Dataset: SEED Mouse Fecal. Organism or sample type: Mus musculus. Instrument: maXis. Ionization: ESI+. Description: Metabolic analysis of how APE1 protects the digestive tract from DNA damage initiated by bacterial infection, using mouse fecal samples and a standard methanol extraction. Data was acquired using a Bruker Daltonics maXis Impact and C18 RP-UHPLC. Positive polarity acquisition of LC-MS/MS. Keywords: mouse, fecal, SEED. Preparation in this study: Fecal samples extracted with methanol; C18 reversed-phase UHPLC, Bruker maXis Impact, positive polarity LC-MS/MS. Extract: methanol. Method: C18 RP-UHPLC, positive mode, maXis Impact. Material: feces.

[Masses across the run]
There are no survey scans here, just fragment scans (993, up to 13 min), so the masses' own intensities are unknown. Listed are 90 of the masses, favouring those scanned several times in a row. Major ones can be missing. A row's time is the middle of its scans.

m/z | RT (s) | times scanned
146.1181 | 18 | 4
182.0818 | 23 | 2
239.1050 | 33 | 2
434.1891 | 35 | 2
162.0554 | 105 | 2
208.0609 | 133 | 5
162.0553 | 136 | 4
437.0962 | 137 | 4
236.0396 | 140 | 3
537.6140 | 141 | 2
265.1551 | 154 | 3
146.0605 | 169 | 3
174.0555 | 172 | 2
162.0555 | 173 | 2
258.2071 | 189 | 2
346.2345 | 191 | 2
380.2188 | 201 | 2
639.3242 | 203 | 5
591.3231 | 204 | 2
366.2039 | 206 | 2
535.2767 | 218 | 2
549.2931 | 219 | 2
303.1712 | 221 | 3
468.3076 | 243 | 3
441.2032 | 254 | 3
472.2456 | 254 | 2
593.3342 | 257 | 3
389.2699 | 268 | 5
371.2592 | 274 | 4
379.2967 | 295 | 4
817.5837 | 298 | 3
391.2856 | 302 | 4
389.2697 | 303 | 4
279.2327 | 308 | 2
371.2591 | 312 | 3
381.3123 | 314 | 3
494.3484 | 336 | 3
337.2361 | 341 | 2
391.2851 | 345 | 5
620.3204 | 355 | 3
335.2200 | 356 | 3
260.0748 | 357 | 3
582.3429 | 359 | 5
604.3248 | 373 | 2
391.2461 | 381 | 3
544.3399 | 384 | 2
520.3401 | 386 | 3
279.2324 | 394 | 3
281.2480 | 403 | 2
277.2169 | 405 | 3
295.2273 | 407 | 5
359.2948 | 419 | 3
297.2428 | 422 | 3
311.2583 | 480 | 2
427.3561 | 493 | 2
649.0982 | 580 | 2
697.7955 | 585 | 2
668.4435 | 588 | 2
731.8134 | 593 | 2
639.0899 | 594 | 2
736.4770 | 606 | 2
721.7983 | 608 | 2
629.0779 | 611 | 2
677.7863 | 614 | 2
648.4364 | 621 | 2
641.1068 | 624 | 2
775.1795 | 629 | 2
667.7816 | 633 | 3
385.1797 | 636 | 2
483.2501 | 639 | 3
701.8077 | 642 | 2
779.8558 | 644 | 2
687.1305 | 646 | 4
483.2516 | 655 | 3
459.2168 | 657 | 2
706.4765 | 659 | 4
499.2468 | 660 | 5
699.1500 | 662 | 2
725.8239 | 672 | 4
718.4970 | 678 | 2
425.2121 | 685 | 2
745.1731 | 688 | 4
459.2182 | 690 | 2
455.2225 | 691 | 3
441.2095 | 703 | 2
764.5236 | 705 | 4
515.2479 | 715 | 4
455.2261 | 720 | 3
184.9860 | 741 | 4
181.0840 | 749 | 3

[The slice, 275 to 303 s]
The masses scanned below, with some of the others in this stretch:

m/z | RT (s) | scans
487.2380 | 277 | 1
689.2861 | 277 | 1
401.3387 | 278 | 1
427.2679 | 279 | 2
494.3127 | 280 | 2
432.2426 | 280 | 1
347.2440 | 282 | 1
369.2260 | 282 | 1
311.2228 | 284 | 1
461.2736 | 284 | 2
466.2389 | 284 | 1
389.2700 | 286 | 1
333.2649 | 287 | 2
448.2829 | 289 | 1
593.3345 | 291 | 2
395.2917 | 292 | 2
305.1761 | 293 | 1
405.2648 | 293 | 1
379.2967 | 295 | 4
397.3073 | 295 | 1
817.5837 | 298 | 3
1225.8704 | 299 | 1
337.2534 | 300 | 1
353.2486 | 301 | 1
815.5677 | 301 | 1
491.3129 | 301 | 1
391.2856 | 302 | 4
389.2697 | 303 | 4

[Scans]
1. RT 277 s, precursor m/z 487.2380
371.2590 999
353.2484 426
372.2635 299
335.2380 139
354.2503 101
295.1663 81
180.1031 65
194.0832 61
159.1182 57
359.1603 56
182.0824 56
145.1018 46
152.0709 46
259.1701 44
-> Best ion formula, uncertain: C24H39O8S+. This scan alone may not settle the call.

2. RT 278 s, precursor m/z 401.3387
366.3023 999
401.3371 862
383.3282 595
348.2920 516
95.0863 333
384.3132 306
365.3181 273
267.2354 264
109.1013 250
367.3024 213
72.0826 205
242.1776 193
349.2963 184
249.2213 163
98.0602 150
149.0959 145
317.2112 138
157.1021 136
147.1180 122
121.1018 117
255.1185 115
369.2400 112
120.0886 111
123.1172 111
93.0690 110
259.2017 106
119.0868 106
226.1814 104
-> Likely formula C22H44N2O4 ([M+H]+, ion C22H45N2O4+).
Peak assignments:
  401.3371 C22H45N2O4+ (precursor)
  384.3132 C22H42NO4+
  383.3282 C22H43N2O3+
  366.3023 C22H40NO3+
  365.3181 C22H41N2O2+
  348.2920 C22H38NO2+
  259.2017 C13H27N2O3+
  226.1814 C13H24NO2+
  157.1021 C12H13+
  149.0959 C10H13O+
  147.1180 C11H15+
  123.1172 C9H15+
  121.1018 C9H13+
  119.0868 C9H11+
  109.1013 C8H13+
  98.0602 C5H8NO+
  95.0863 C7H11+

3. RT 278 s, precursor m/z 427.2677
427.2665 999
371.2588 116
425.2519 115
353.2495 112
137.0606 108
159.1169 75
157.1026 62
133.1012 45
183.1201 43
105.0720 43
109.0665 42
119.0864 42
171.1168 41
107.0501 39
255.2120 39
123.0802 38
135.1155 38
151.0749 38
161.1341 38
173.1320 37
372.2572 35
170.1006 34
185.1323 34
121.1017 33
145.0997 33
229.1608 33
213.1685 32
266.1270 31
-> Low-mass fragments fit 171.1168 C13H15+, 161.1341 C12H17+, 159.1169 C12H15+, 157.1026 C12H13+, 133.1012 C10H13+, 121.1017 C9H13+, 119.0864 C9H11+, 107.0501 C7H7O+.

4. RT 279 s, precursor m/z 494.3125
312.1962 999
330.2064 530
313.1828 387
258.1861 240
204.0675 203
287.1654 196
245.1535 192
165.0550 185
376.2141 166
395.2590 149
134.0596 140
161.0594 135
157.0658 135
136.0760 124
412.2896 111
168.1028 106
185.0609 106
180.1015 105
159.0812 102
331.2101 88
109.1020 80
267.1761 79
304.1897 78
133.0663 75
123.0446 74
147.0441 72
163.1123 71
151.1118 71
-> Likely formula C27H43NO7 ([M+H]+, ion C27H44NO7+). This scan alone may not settle the call.
Peak assignments:
  395.2590 C26H35O3+
  376.2141 C21H30NO5+
  330.2064 C20H28NO3+
  312.1962 C17H28O5+•
  287.1654 C18H23O3+
  267.1761 C19H23O+
  258.1861 C17H24NO+
  245.1535 C16H21O2+
  204.0675 C11H10NO3+
  185.0609 C12H9O2+
  168.1028 C9H14NO2+
  165.0550 C9H9O3+
  163.1123 C11H15O+
  159.0812 C11H11O+
  157.0658 C11H9O+
  151.1118 C10H15O+
  147.0441 C9H7O2+
  136.0760 C8H10NO+
  133.0663 C9H9O+
  123.0446 C7H7O2+
  109.1020 C8H13+

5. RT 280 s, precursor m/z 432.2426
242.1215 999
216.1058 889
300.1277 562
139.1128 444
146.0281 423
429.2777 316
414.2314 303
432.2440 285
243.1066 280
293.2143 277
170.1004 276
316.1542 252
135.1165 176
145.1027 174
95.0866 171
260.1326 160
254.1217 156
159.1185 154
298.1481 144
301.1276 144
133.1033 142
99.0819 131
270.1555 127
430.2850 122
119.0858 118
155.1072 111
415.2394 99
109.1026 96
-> Best ion formula, uncertain: C21H38NO6S+. This scan alone may not settle the call.
Peak assignments:
  432.2440 C21H38NO6S+ (precursor)
  414.2314 C21H36NO5S+
  301.1276 C18H21O2S+
  300.1277 C14H22NO4S+
  298.1481 C15H24NO3S+
  293.2143 C15H33O3S+
  260.1326 C12H22NO3S+
  254.1217 C13H20NO2S+
  243.1066 C12H19O3S+
  242.1215 C12H20NO2S+
  216.1058 C10H18NO2S+
  170.1004 C9H16NS+
  155.1072 C9H15O2+
  146.0281 C5H8NO2S+
  145.1027 C11H13+
  139.1128 C9H15O+
  135.1165 C10H15+
  119.0858 C9H11+
  109.1026 C8H13+
  95.0866 C7H11+

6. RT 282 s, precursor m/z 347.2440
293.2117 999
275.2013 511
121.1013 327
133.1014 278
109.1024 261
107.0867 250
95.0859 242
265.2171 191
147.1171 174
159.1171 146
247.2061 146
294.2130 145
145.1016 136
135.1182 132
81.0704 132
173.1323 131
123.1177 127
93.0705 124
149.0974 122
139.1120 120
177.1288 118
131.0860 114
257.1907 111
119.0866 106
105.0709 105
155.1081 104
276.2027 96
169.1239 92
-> Likely formula C18H34O6 ([M+H]+, ion C18H35O6+). Likely class: Fatty Acyls.
Peak assignments:
  293.2117 C18H29O3+
  275.2013 C18H27O2+
  265.2171 C17H29O2+
  257.1907 C18H25O+
  247.2061 C17H27O+
  177.1288 C12H17O+
  173.1323 C13H17+
  169.1239 C10H17O2+
  159.1171 C12H15+
  155.1081 C9H15O2+
  149.0974 C10H13O+
  147.1171 C11H15+
  145.1016 C11H13+
  139.1120 C9H15O+
  135.1182 C10H15+
  133.1014 C10H13+
  131.0860 C10H11+
  123.1177 C9H15+
  121.1013 C9H13+
  119.0866 C9H11+
  109.1024 C8H13+
  107.0867 C8H11+
  105.0709 C8H9+
  95.0859 C7H11+
  93.0705 C7H9+
  81.0704 C6H9+

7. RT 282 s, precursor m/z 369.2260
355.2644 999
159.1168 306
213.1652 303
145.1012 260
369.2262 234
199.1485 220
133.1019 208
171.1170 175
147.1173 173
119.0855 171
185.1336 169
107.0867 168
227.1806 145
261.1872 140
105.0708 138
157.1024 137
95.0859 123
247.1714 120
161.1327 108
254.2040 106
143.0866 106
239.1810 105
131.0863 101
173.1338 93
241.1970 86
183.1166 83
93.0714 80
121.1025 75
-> Appears at about the same time as scan 6, and together they fit one molecule, C18H34O6, as [M+H]+ there and [M+Na]+ here. Going by this scan only: Best ion formula, uncertain: C20H33O6+. Another ion of the same compound would help confirm this.
Peak assignments:
  369.2262 C20H33O6+ (precursor)
  261.1872 C17H25O2+
  254.2040 C19H26+•
  247.1714 C16H23O2+
  241.1970 C18H25+
  239.1810 C18H23+
  227.1806 C17H23+
  199.1485 C15H19+
  185.1336 C14H17+
  183.1166 C14H15+
  173.1338 C13H17+
  171.1170 C13H15+
  161.1327 C12H17+
  159.1168 C12H15+
  157.1024 C12H13+
  147.1173 C11H15+
  145.1012 C11H13+
  143.0866 C11H11+
  133.1019 C10H13+
  131.0863 C10H11+
  121.1025 C9H13+
  119.0855 C9H11+
  107.0867 C8H11+
  105.0708 C8H9+
  95.0859 C7H11+

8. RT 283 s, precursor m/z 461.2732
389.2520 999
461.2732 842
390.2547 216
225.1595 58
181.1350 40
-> Likely formula C21H42O9 ([M+Na]+, ion C21H42NaO9+). This scan alone may not settle the call.
Peak assignments:
  461.2732 C21H42NaO9+ (precursor)
  389.2520 C18H38NaO7+
Chance of each structure for C21H42O9 [M+Na]+:
  CCCCCCOCCOCCOCCOCCOCCOCCOCCC(=O)O (29%)
  CC(O)COC(C)COC(C)COC(C)COC(C)COC(C)COCCC(=O)O (6%)
  not listed (65%)

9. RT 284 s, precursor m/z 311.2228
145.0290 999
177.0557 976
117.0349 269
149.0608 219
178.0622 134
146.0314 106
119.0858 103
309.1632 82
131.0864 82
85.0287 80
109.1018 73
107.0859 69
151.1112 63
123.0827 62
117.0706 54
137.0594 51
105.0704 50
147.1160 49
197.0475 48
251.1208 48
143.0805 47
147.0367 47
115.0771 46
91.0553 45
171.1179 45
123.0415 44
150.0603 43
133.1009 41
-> The ion is C18H31O4+. This scan alone may not settle the call.

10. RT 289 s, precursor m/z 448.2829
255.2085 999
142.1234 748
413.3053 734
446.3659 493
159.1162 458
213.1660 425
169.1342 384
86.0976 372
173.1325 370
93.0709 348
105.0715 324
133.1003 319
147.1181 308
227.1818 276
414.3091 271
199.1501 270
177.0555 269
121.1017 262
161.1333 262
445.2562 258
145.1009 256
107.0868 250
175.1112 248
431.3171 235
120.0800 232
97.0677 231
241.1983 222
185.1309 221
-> Low-mass fragments fit 173.1325 C13H17+, 161.1333 C12H17+, 147.1181 C11H15+, 145.1009 C11H13+, 142.1234 C8H16NO+, 121.1017 C9H13+, 107.0868 C8H11+, 93.0709 C7H9+, 86.0976 C5H12N+.

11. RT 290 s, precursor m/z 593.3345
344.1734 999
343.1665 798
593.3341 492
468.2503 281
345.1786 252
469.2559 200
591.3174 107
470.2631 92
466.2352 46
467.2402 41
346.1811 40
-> Likely formula C33H44N4O6 ([M+H]+, ion C33H45N4O6+). Likely class: Tetrapyrroles and derivatives.
Peak assignments:
  593.3341 C33H45N4O6+ (precursor)
  468.2503 C26H34N3O5+
  466.2352 C26H32N3O5+
  344.1734 C19H24N2O4+•
  343.1665 C19H23N2O4+
Chance of each structure for C33H44N4O6 [M+H]+:
  CCC1=C(C)C(=O)NC1CC1=NC(=Cc2[nH]c(CC3NC(=O)C(CC)C3C)c(C)c2CCC(=O)O)C(CCC(=O)O)=C1C (in silico) (12%)
  CCC=C(C)C(Cc1[nH]c(C=C2N=C(CC3NC(=O)C(C)=C3CC)C(C)=C2CCC(=O)O)c(CCC(=O)O)c1C)NC=O (4%)
  not listed (84%)

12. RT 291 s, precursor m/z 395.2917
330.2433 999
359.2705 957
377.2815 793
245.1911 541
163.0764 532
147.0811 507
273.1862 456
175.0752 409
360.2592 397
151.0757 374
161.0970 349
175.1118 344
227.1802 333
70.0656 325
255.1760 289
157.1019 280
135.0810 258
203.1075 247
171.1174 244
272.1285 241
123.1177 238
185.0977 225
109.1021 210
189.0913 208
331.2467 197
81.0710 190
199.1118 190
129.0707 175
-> Likely formula C22H38N2O4 ([M+H]+, ion C22H39N2O4+). This scan alone may not settle the call.
Peak assignments:
  377.2815 C22H37N2O3+
  359.2705 C22H35N2O2+
  330.2433 C21H32NO2+
  245.1911 C17H25O+
  203.1075 C13H15O2+
  199.1118 C14H15O+
  189.0913 C12H13O2+
  185.0977 C13H13O+
  175.1118 C12H15O+
  175.0752 C11H11O2+
  171.1174 C13H15+
  163.0764 C10H11O2+
  161.0970 C11H13O+
  157.1019 C12H13+
  151.0757 C9H11O2+
  147.0811 C10H11O+
  135.0810 C9H11O+
  129.0707 C10H9+
  123.1177 C9H15+
  109.1021 C8H13+
  81.0710 C6H9+
  70.0656 C4H8N+

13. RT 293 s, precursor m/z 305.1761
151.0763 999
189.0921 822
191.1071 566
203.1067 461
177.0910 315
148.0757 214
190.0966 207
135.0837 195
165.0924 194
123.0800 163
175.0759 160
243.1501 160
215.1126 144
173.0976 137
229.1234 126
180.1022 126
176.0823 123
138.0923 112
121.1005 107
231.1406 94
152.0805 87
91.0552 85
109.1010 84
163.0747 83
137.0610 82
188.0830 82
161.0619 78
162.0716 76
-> Likely formula C18H24O4 ([M+H]+, ion C18H25O4+).
Peak assignments:
  229.1234 C15H17O2+
  203.1067 C13H15O2+
  191.1071 C12H15O2+
  189.0921 C12H13O2+
  177.0910 C11H13O2+
  175.0759 C11H11O2+
  173.0976 C12H13O+
  165.0924 C10H13O2+
  151.0763 C9H11O2+
  137.0610 C8H9O2+
  123.0800 C8H11O+
  109.1010 C8H13+
  91.0552 C7H7+
Chance of each structure for C18H24O4 [M+H]+:
  CC(=CCCC1(C)CCc2cc(O)c(C)c(C)c2O1)C(=O)O (in silico) (17%)
  not listed (83%)

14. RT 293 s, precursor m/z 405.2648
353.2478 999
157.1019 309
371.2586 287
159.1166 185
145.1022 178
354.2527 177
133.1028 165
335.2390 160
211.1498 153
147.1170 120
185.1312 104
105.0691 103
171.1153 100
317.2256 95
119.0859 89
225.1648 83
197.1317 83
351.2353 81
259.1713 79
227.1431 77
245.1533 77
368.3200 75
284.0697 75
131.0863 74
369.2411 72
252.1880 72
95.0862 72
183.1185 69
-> The ion is C24H37O5+.

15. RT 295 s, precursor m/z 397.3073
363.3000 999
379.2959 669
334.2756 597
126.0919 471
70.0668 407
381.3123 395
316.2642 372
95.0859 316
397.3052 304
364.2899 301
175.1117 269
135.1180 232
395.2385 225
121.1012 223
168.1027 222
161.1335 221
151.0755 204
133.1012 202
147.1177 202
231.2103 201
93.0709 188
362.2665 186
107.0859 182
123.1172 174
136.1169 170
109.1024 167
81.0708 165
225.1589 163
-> Best ion formula, uncertain: C22H41N2O4+.
Peak assignments:
  397.3052 C22H41N2O4+ (precursor)
  379.2959 C22H39N2O3+
  334.2756 C21H36NO2+
  316.2642 C21H34NO+
  231.2103 C17H27+
  175.1117 C12H15O+
  168.1027 C9H14NO2+
  161.1335 C12H17+
  151.0755 C9H11O2+
  147.1177 C11H15+
  135.1180 C10H15+
  133.1012 C10H13+
  126.0919 C7H12NO+
  123.1172 C9H15+
  121.1012 C9H13+
  109.1024 C8H13+
  107.0859 C8H11+
  95.0859 C7H11+
  93.0709 C7H9+
  81.0708 C6H9+

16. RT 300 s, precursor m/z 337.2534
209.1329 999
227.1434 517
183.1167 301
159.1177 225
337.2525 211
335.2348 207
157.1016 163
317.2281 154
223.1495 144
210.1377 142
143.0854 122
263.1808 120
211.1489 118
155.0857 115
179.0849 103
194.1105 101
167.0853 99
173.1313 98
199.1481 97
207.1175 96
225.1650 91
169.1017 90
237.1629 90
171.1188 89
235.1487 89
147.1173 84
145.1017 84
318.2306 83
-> Best ion formula, uncertain: C24H33O+. Possibly formed in the source.
Peak assignments:
  337.2525 C24H33O+ (precursor)
  263.1808 C20H23+
  235.1487 C18H19+
  227.1434 C16H19O+
  225.1650 C17H21+
  223.1495 C17H19+
  211.1489 C16H19+
  209.1329 C16H17+
  207.1175 C16H15+
  199.1481 C15H19+
  194.1105 C15H14+•
  183.1167 C14H15+
  169.1017 C13H13+
  167.0853 C13H11+
  159.1177 C12H15+
  157.1016 C12H13+
  155.0857 C12H11+
  147.1173 C11H15+
  145.1017 C11H13+
  143.0854 C11H11+

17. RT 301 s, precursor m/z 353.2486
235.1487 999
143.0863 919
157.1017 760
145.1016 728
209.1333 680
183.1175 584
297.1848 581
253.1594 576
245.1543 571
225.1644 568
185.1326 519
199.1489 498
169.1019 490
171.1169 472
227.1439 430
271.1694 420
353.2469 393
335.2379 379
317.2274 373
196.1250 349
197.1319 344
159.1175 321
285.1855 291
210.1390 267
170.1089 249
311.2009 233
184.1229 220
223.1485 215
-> The ion is C24H33O2+. Likely class: Steroids and steroid derivatives. Possibly formed in the source.
Peak assignments:
  353.2469 C24H33O2+ (precursor)
  335.2379 C24H31O+
  317.2274 C24H29+
  311.2009 C21H27O2+
  297.1848 C20H25O2+
  285.1855 C19H25O2+
  271.1694 C18H23O2+
  253.1594 C18H21O+
  245.1543 C16H21O2+
  235.1487 C18H19+
  227.1439 C16H19O+
  225.1644 C17H21+
  223.1485 C17H19+
  209.1333 C16H17+
  199.1489 C15H19+
  196.1250 C15H16+•
  185.1326 C14H17+
  183.1175 C14H15+
  171.1169 C13H15+
  170.1089 C13H14+•
  169.1019 C13H13+
  159.1175 C12H15+
  157.1017 C12H13+
  145.1016 C11H13+
  143.0863 C11H11+

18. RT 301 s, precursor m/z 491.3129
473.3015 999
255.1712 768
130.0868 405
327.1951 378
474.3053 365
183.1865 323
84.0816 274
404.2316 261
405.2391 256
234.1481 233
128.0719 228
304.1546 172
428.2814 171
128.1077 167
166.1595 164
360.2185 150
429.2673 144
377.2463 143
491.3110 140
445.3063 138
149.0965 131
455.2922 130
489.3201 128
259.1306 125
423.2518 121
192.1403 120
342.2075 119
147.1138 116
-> Best ion formula, uncertain: C27H43N2O6+.
Peak assignments:
  491.3110 C27H43N2O6+ (precursor)
  473.3015 C27H41N2O5+
  455.2922 C27H39N2O4+
  445.3063 C26H41N2O4+
  429.2673 C26H37O5+
  428.2814 C26H38NO4+
  423.2518 C22H35N2O6+
  405.2391 C22H33N2O5+
  404.2316 C22H32N2O5+•
  377.2463 C21H33N2O4+
  360.2185 C21H30NO4+
  342.2075 C21H28NO3+
  327.1951 C21H27O3+
  304.1546 C17H22NO4+
  259.1306 C11H19N2O5+
  255.1712 C13H23N2O3+
  183.1865 C11H23N2+
  166.1595 C11H20N+
  149.0965 C10H13O+
  147.1138 C6H15N2O2+
  130.0868 C6H12NO2+
  128.1077 C7H14NO+
  128.0719 C6H10NO2+
  84.0816 C5H10N+

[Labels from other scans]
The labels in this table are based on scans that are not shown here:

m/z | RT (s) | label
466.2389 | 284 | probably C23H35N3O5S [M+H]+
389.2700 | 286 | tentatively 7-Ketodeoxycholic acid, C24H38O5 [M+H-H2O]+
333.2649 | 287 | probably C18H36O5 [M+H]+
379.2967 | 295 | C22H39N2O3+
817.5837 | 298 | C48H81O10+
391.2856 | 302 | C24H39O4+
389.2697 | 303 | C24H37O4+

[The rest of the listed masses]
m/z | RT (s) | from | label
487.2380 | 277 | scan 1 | tentatively C24H39O8S+
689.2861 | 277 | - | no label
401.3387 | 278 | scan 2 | probably C22H44N2O4 [M+H]+
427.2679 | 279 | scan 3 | no label
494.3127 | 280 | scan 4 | probably C27H43NO7 [M+H]+
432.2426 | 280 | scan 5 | tentatively C21H38NO6S+
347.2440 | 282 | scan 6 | probably C18H34O6 [M+H]+
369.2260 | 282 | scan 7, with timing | tentatively C20H33O6+, though it may just be [M+Na]+ of the molecule that gives 347.2440 (C18H34O6)
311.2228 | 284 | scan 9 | probably C18H31O4+
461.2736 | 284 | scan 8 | probably C21H42O9 [M+Na]+
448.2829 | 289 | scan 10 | no label
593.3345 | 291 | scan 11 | probably C33H44N4O6 [M+H]+
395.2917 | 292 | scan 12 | probably C22H38N2O4 [M+H]+
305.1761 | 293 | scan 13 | probably C18H24O4 [M+H]+
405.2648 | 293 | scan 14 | probably C24H37O5+
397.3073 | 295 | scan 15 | tentatively C22H41N2O4+
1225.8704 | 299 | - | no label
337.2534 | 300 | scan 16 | tentatively C24H33O+
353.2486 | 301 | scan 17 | C24H33O2+
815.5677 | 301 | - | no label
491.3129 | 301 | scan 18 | tentatively C27H43N2O6+